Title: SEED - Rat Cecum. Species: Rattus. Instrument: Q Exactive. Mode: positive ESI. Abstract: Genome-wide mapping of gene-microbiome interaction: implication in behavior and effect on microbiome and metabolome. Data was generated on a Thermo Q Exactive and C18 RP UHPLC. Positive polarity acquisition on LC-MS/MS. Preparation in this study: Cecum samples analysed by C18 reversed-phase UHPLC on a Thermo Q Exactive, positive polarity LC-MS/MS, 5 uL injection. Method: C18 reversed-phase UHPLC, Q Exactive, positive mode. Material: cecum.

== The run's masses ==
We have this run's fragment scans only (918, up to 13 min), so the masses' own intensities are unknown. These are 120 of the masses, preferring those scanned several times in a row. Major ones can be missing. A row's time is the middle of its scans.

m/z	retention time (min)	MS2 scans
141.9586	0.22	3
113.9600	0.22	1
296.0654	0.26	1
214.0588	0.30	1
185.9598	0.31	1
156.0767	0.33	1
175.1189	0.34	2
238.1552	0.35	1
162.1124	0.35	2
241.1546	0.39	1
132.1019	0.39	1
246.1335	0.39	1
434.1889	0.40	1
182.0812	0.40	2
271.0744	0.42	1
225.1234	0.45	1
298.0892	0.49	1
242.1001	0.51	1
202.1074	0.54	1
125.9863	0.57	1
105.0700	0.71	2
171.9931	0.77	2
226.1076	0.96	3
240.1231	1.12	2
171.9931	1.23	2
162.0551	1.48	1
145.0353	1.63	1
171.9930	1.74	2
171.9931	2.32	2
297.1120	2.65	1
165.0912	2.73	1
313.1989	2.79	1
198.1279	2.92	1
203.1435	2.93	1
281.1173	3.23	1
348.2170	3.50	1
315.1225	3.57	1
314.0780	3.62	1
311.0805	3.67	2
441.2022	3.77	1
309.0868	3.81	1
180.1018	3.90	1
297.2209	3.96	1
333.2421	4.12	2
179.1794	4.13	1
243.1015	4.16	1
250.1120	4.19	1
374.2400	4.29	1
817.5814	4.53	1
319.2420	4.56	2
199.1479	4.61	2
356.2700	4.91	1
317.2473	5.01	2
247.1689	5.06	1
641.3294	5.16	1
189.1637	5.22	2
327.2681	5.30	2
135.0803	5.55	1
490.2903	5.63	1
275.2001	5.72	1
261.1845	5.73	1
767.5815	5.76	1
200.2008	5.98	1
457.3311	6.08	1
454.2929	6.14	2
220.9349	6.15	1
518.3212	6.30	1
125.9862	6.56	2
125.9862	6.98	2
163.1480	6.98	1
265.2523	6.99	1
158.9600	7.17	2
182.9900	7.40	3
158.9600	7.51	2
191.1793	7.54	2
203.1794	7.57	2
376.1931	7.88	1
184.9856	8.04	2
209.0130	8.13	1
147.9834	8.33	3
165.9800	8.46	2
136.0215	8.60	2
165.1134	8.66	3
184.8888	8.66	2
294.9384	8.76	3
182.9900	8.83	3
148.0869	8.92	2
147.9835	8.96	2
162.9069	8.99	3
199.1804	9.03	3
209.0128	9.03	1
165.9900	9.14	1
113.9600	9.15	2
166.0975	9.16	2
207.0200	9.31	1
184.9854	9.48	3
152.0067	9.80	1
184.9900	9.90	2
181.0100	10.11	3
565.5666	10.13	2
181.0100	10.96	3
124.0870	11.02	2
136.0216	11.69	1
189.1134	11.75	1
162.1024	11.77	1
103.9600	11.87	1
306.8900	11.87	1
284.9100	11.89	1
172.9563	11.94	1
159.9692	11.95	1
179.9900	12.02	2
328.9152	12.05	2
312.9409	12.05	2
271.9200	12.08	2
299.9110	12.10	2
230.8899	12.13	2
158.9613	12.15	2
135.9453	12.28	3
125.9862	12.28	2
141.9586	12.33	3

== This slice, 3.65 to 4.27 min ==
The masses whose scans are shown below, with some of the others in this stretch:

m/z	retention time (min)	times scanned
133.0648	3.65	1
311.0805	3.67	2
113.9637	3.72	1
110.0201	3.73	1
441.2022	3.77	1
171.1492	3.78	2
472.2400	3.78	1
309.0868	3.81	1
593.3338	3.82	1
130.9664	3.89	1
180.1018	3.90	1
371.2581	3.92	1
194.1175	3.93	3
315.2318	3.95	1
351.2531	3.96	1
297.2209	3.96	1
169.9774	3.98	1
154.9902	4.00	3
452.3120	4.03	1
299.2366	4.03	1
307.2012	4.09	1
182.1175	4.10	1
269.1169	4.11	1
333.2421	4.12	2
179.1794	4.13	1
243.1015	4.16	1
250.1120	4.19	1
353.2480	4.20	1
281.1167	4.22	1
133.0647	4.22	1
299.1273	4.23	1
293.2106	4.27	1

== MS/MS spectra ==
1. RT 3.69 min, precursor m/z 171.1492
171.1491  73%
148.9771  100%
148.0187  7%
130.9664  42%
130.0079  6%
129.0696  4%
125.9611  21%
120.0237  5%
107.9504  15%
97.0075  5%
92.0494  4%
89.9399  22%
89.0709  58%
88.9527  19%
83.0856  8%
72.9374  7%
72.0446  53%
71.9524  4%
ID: Best ion formula, uncertain: C9H19N2O+. Some main peaks are unassigned, so the spectrum may be mixed.

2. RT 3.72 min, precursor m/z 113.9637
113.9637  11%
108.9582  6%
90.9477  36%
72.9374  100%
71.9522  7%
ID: Likely inorganic or metal-containing ion.

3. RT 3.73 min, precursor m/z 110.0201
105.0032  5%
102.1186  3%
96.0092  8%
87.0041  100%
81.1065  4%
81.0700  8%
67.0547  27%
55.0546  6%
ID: Likely inorganic or metal-containing ion. A better scan would help confirm this.

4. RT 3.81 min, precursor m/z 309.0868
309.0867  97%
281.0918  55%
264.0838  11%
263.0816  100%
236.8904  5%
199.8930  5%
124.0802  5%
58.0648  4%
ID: Likely Flazin, O=C(O)c1cc2c([nH]c3ccccc32)c(-c2ccc(CO)o2)n1 (C17H12N2O4, [M+H]+).
Peak assignments:
  309.0867 = precursor
  281.0918 = C16H13N2O3+
  263.0816 = C16H11N2O2+
Ranked candidates for C17H12N2O4 [M+H]+:
  Flazin, O=C(O)c1cc2c([nH]c3ccccc32)c(-c2ccc(CO)o2)n1, p=74%
  not listed, p=26%

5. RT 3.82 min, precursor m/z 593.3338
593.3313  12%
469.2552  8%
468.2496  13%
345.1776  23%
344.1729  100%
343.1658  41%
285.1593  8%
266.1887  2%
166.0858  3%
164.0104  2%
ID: C33H45N4O6+; most likely C33H44N4O6 as [M+H]+. No structure assigned. Likely class: Tetrapyrroles and derivatives.
Peak assignments:
  593.3313 = precursor
  468.2496 = C26H34N3O5+
  344.1729 = C19H24N2O4+•
  343.1658 = C19H23N2O4+
  285.1593 = C17H21N2O2+
Ranked candidates for C33H44N4O6 [M+H]+:
  CCC1=C(C)C(Cc2[nH]c(C=C3N=C(CC4NC(=O)C(C)C4CC)C(C)=C3CCC(=O)O)c(CCC(=O)O)c2C)NC1=O (in silico), p=16%
  not listed, p=84%

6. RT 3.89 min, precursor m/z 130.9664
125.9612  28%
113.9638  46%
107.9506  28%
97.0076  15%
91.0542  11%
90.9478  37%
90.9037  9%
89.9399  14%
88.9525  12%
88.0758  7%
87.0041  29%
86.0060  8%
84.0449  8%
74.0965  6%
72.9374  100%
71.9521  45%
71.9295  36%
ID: Likely inorganic or metal-containing ion.

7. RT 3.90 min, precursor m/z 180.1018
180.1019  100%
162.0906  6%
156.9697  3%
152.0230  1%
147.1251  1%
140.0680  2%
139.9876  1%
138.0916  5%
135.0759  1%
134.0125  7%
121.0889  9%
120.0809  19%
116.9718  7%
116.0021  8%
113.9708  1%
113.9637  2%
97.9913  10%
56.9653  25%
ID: Ion formula C10H14NO2+; adduct and structure open.

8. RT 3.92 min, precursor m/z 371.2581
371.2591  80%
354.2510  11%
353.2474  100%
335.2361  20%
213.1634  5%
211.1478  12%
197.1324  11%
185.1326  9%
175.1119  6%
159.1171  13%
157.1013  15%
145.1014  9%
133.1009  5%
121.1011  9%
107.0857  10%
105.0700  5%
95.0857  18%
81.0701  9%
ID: Level 3: related to the [M+H-2H2O]+ ion of Cygnocholic acid, CC(CCC(=O)O)C1CC(O)C2C3C(O)CC4CC(O)CCC4(C)C3CCC12C, with -H2 (-2.0157 Da). That gives C24H35O3+. The formula is firmer than the structure.
Peak assignments:
  371.2591 = precursor
  353.2474 = C24H33O2+
  335.2361 = C24H31O+
  213.1634 = C16H21+
  211.1478 = C16H19+
  197.1324 = C15H17+
  185.1326 = C14H17+
  175.1119 = C12H15O+
  159.1171 = C12H15+
  157.1013 = C12H13+
  145.1014 = C11H13+
  133.1009 = C10H13+
  121.1011 = C9H13+
  107.0857 = C8H11+
  105.0700 = C8H9+
  95.0857 = C7H11+

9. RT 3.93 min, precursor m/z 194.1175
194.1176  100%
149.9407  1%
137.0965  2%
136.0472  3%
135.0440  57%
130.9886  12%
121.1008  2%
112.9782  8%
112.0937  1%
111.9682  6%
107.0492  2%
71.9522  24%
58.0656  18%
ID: C11H16NO2+; most likely C11H16NO2 as [M]+. No structure assigned.
Peak assignments:
  194.1176 = precursor
  135.0440 = C8H7O2+
  107.0492 = C7H7O+
  58.0656 = C3H8N+
Ranked candidates for C11H16NO2 [M]+:
  (4-carboxyphenyl)methyl-trimethylazanium, C[N+](C)(C)Cc1ccc(C(=O)O)cc1, p=48%
  (3-carboxyphenyl)methyl-trimethylazanium, C[N+](C)(C)Cc1cccc(C(=O)O)c1, p=3%
  not listed, p=49%

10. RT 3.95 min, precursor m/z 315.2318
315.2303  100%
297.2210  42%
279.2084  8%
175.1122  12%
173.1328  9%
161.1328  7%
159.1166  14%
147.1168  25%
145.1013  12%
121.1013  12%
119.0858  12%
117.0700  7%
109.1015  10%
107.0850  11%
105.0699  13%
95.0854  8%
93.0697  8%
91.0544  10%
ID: Ion formula C21H31O2+; adduct and structure open. Likely class: Steroids and steroid derivatives.
Peak assignments:
  315.2303 = precursor
  297.2210 = C21H29O+
  175.1122 = C12H15O+
  173.1328 = C13H17+
  161.1328 = C12H17+
  159.1166 = C12H15+
  147.1168 = C11H15+
  145.1013 = C11H13+
  121.1013 = C9H13+
  119.0858 = C9H11+
  117.0700 = C9H9+
  109.1015 = C8H13+
  107.0850 = C8H11+
  105.0699 = C8H9+
  95.0854 = C7H11+
  93.0697 = C7H9+
  91.0544 = C7H7+

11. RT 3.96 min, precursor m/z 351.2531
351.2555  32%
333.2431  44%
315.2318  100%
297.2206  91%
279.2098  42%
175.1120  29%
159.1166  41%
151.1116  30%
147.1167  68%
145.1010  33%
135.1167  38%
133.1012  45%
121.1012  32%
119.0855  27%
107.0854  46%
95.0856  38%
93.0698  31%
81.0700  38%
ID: C21H35O4+; most likely C21H34O4 as [M+H]+. No structure assigned. Likely class: Steroids and steroid derivatives.
Peak assignments:
  351.2555 = precursor
  333.2431 = C21H33O3+
  315.2318 = C21H31O2+
  297.2206 = C21H29O+
  279.2098 = C21H27+
  175.1120 = C12H15O+
  159.1166 = C12H15+
  151.1116 = C10H15O+
  147.1167 = C11H15+
  145.1010 = C11H13+
  135.1167 = C10H15+
  133.1012 = C10H13+
  121.1012 = C9H13+
  119.0855 = C9H11+
  107.0854 = C8H11+
  95.0856 = C7H11+
  93.0698 = C7H9+
  81.0700 = C6H9+
Ranked candidates for C21H34O4 [M+H]+:
  3alpha,20alpha,21-Trihydroxy-5beta-pregnane-11-one, CC12CC(=O)C3C(CCC4CC(O)CCC43C)C1CCC2C(O)CO, p=30%
  Pregnanetriolone, CC(O)C1(O)CCC2C3CCC4CC(O)CCC4(C)C3C(=O)CC21C, p=7%
  not listed, p=63%

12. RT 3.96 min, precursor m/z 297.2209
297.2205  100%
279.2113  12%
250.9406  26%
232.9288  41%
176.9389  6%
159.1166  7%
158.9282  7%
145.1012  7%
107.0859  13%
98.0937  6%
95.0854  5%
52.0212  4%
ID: Ion formula C21H29O+; adduct and structure open. A better scan would help confirm this.

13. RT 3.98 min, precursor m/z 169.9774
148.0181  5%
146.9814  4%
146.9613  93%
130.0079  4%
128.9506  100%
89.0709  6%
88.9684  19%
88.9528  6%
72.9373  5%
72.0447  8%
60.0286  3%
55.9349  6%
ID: Likely inorganic or metal-containing ion.

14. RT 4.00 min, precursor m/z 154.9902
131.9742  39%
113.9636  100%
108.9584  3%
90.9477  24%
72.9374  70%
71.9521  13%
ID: Likely inorganic or metal-containing ion.

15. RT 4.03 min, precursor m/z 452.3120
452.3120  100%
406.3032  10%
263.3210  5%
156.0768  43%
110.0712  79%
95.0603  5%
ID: C24H42N3O5+; most likely C24H41N3O5 as [M+H]+. No structure assigned.
Peak assignments:
  452.3120 = precursor
  156.0768 = C6H10N3O2+
  110.0712 = C5H8N3+
  95.0603 = C5H7N2+
Ranked candidates for C24H41N3O5 [M+H]+:
  O=C(O)CCCCCCCCCCCCCCCCC(=O)NC(Cc1cnc[nH]1)C(=O)O (in silico), p=12%
  O=C(CCCCCCCC1OC1CCCCCCCCO)NC(Cc1cnc[nH]1)C(=O)O (in silico), p=7%
  not listed, p=81%

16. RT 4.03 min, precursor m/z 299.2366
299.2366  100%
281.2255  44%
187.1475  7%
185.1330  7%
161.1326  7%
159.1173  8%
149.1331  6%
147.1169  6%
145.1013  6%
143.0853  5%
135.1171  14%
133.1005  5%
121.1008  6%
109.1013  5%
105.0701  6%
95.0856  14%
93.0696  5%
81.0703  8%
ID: Ion formula C21H31O+; adduct and structure open. Likely class: Steroids and steroid derivatives.
Peak assignments:
  299.2366 = precursor
  281.2255 = C21H29+
  187.1475 = C14H19+
  185.1330 = C14H17+
  161.1326 = C12H17+
  159.1173 = C12H15+
  149.1331 = C11H17+
  147.1169 = C11H15+
  145.1013 = C11H13+
  143.0853 = C11H11+
  135.1171 = C10H15+
  133.1005 = C10H13+
  121.1008 = C9H13+
  109.1013 = C8H13+
  105.0701 = C8H9+
  95.0856 = C7H11+
  93.0696 = C7H9+
  81.0703 = C6H9+

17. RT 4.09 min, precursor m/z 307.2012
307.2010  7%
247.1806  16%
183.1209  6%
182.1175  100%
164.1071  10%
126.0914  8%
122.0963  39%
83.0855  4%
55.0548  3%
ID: Best ion formula, uncertain: C17H27N2O3+.
Peak assignments:
  307.2010 = precursor
  247.1806 = C15H23N2O+
  182.1175 = C10H16NO2+
  164.1071 = C10H14NO+
  126.0914 = C7H12NO+
  122.0963 = C8H12N+

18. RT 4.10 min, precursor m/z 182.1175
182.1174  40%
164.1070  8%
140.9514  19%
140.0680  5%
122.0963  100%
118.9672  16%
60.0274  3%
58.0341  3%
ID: C10H16NO2+; most likely C10H15NO2 as [M+H]+. No structure assigned.
Peak assignments:
  182.1174 = precursor
  164.1070 = C10H14NO+
  122.0963 = C8H12N+

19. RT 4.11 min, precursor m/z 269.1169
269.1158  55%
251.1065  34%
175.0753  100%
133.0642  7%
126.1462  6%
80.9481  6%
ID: Ion formula C17H17O3+; adduct and structure open.
Peak assignments:
  269.1158 = precursor
  251.1065 = C17H15O2+
  175.0753 = C11H11O2+
  133.0642 = C9H9O+

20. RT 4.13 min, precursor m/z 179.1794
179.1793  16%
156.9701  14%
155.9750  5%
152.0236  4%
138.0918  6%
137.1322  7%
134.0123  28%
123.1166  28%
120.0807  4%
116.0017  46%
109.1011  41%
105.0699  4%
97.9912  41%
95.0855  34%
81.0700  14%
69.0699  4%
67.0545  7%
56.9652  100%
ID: Ion formula C13H23+; adduct and structure open. Some main peaks are unassigned, so the spectrum may be mixed.

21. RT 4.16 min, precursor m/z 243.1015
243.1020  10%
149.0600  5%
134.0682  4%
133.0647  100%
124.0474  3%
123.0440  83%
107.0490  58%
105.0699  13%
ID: Equol, C15H14O3, [M+H]+, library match (level 2). SMILES Oc1ccc(C2COc3cc(O)ccc3C2)cc1 Stereochemistry is not determined. Class: Isoflavonoids.
Peak assignments:
  243.1020 = precursor
  149.0600 = C9H9O2+ (*C1COc2cc(O)ccc2C1)
  133.0647 = C9H9O+
  123.0440 = C7H7O2+
  107.0490 = C7H7O+ hydroxybenzyl
  105.0699 = C8H9+

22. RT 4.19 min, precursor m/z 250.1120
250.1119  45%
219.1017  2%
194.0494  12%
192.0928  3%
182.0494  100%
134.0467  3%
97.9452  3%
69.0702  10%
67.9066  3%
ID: Likely N-(3-methylbut-2-enyl)-2-methylsulfanyl-7H-purin-6-amine, CSc1nc(NCC=C(C)C)c2[nH]cnc2n1 (C11H15N5S, [M+H]+). Likely class: Imidazopyrimidines.
Peak assignments:
  250.1119 = precursor
  194.0494 = C7H8N5S+ (*CNc1nc(SC)nc2nc[nH]c12)
  182.0494 = C6H8N5S+ (*Nc1nc(SC)nc2nc[nH]c12)
  69.0702 = C5H9+ (*CC=C(C)C)
Ranked candidates for C11H15N5S [M+H]+:
  N-(3-methylbut-2-enyl)-2-methylsulfanyl-7H-purin-6-amine, CSc1nc(NCC=C(C)C)c2[nH]cnc2n1, p=73%
  not listed, p=27%

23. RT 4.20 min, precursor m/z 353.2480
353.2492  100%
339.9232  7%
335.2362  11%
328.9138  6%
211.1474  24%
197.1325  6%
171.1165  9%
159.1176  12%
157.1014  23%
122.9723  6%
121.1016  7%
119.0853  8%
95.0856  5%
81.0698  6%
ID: Best ion formula, uncertain: C24H33O2+.
Peak assignments:
  353.2492 = precursor
  335.2362 = C24H31O+
  211.1474 = C16H19+
  197.1325 = C15H17+
  171.1165 = C13H15+
  159.1176 = C12H15+
  157.1014 = C12H13+
  121.1016 = C9H13+
  119.0853 = C9H11+
  95.0856 = C7H11+
  81.0698 = C6H9+

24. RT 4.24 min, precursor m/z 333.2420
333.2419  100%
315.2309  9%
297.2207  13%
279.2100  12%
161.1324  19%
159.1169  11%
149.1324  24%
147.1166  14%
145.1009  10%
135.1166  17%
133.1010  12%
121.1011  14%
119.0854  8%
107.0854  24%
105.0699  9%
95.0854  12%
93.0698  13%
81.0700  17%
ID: C21H33O3+; most likely C21H32O3 as [M+H]+. No structure assigned. Likely class: Steroids and steroid derivatives.
Peak assignments:
  333.2419 = precursor
  315.2309 = C21H31O2+
  297.2207 = C21H29O+
  279.2100 = C21H27+
  161.1324 = C12H17+
  159.1169 = C12H15+
  149.1324 = C11H17+
  147.1166 = C11H15+
  145.1009 = C11H13+
  135.1166 = C10H15+
  133.1010 = C10H13+
  121.1011 = C9H13+
  119.0854 = C9H11+
  107.0854 = C8H11+
  105.0699 = C8H9+
  95.0854 = C7H11+
  93.0698 = C7H9+
  81.0700 = C6H9+
Ranked candidates for C21H32O3 [M+H]+:
  CC12CCC(O)CC1CCC1C2CCC2(C)C(=CC=O)CCC12O, p=9%
  CC12CCC3C(CCC4CC(O)CCC43C)C1CC=C2C(=O)CO (in silico), p=7%
  CC(=O)C1=CC(O)C2C3CCC4CC(O)CCC4(C)C3CCC12C, p=6%
  Alfaxalone, CC(=O)C1CCC2C3CCC4CC(O)CCC4(C)C3C(=O)CC12C, p=6%
  CC(=O)C12OC1CC1C3CCC4CC(O)CCC4(C)C3CCC12C, p=3%
  not listed, p=69%

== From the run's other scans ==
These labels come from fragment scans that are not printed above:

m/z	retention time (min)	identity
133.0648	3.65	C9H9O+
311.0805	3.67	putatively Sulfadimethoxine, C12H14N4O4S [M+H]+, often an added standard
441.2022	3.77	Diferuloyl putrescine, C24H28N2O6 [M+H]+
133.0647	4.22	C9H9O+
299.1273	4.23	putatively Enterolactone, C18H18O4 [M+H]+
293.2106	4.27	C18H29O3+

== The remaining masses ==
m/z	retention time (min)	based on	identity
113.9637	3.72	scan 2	probably an inorganic or metal-containing ion
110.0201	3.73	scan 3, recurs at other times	probably an inorganic or metal-containing ion (perhaps background, or a peak's tail)
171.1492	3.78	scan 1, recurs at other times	tentatively C9H19N2O+ (the spectrum may be mixed) (perhaps background, or a peak's tail)
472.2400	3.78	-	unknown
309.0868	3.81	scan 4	likely Flazin, C17H12N2O4 [M+H]+
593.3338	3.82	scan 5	probably C33H44N4O6 [M+H]+
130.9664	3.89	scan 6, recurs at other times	probably an inorganic or metal-containing ion (perhaps background, or a peak's tail)
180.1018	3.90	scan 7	probably C10H14NO2+
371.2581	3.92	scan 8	C24H35O3+
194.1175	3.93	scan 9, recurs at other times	probably C11H16NO2 [M]+ (perhaps background, or a peak's tail)
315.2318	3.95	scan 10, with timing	probably [M+H-2H2O]+ of the molecule that gives 351.2531 (C21H34O4)
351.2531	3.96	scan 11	probably C21H34O4 [M+H]+
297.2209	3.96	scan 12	probably C21H29O+
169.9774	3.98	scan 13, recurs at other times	probably an inorganic or metal-containing ion (perhaps background, or a peak's tail)
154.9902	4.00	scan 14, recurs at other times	probably an inorganic or metal-containing ion (perhaps background, or a peak's tail)
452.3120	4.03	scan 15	probably C24H41N3O5 [M+H]+
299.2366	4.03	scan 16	C21H31O+
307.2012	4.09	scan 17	tentatively C17H27N2O3+
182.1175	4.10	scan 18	probably C10H15NO2 [M+H]+
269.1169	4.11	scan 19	C17H17O3+
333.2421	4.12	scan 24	probably C21H32O3 [M+H]+
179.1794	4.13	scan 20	probably C13H23+ (the spectrum may be mixed)
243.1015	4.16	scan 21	putatively Equol, C15H14O3 [M+H]+
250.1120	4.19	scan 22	likely N-(3-methylbut-2-enyl)-2-methylsulfanyl-7H-purin-6-amine, C11H15N5S [M+H]+
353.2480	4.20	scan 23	tentatively C24H33O2+
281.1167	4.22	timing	probably [M+H-H2O]+ of the molecule that gives 299.1273 (putatively Enterolactone)

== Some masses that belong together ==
- At 3.96 min, 2 masses probably come from one molecule, C21H34O4: 351.2531 [M+H]+ and 315.2318 [M+H-2H2O]+.
- At 4.23 min, 2 masses probably come from one molecule, putatively Enterolactone (C18H18O4): 299.1273 [M+H]+ and 281.1167 [M+H-H2O]+.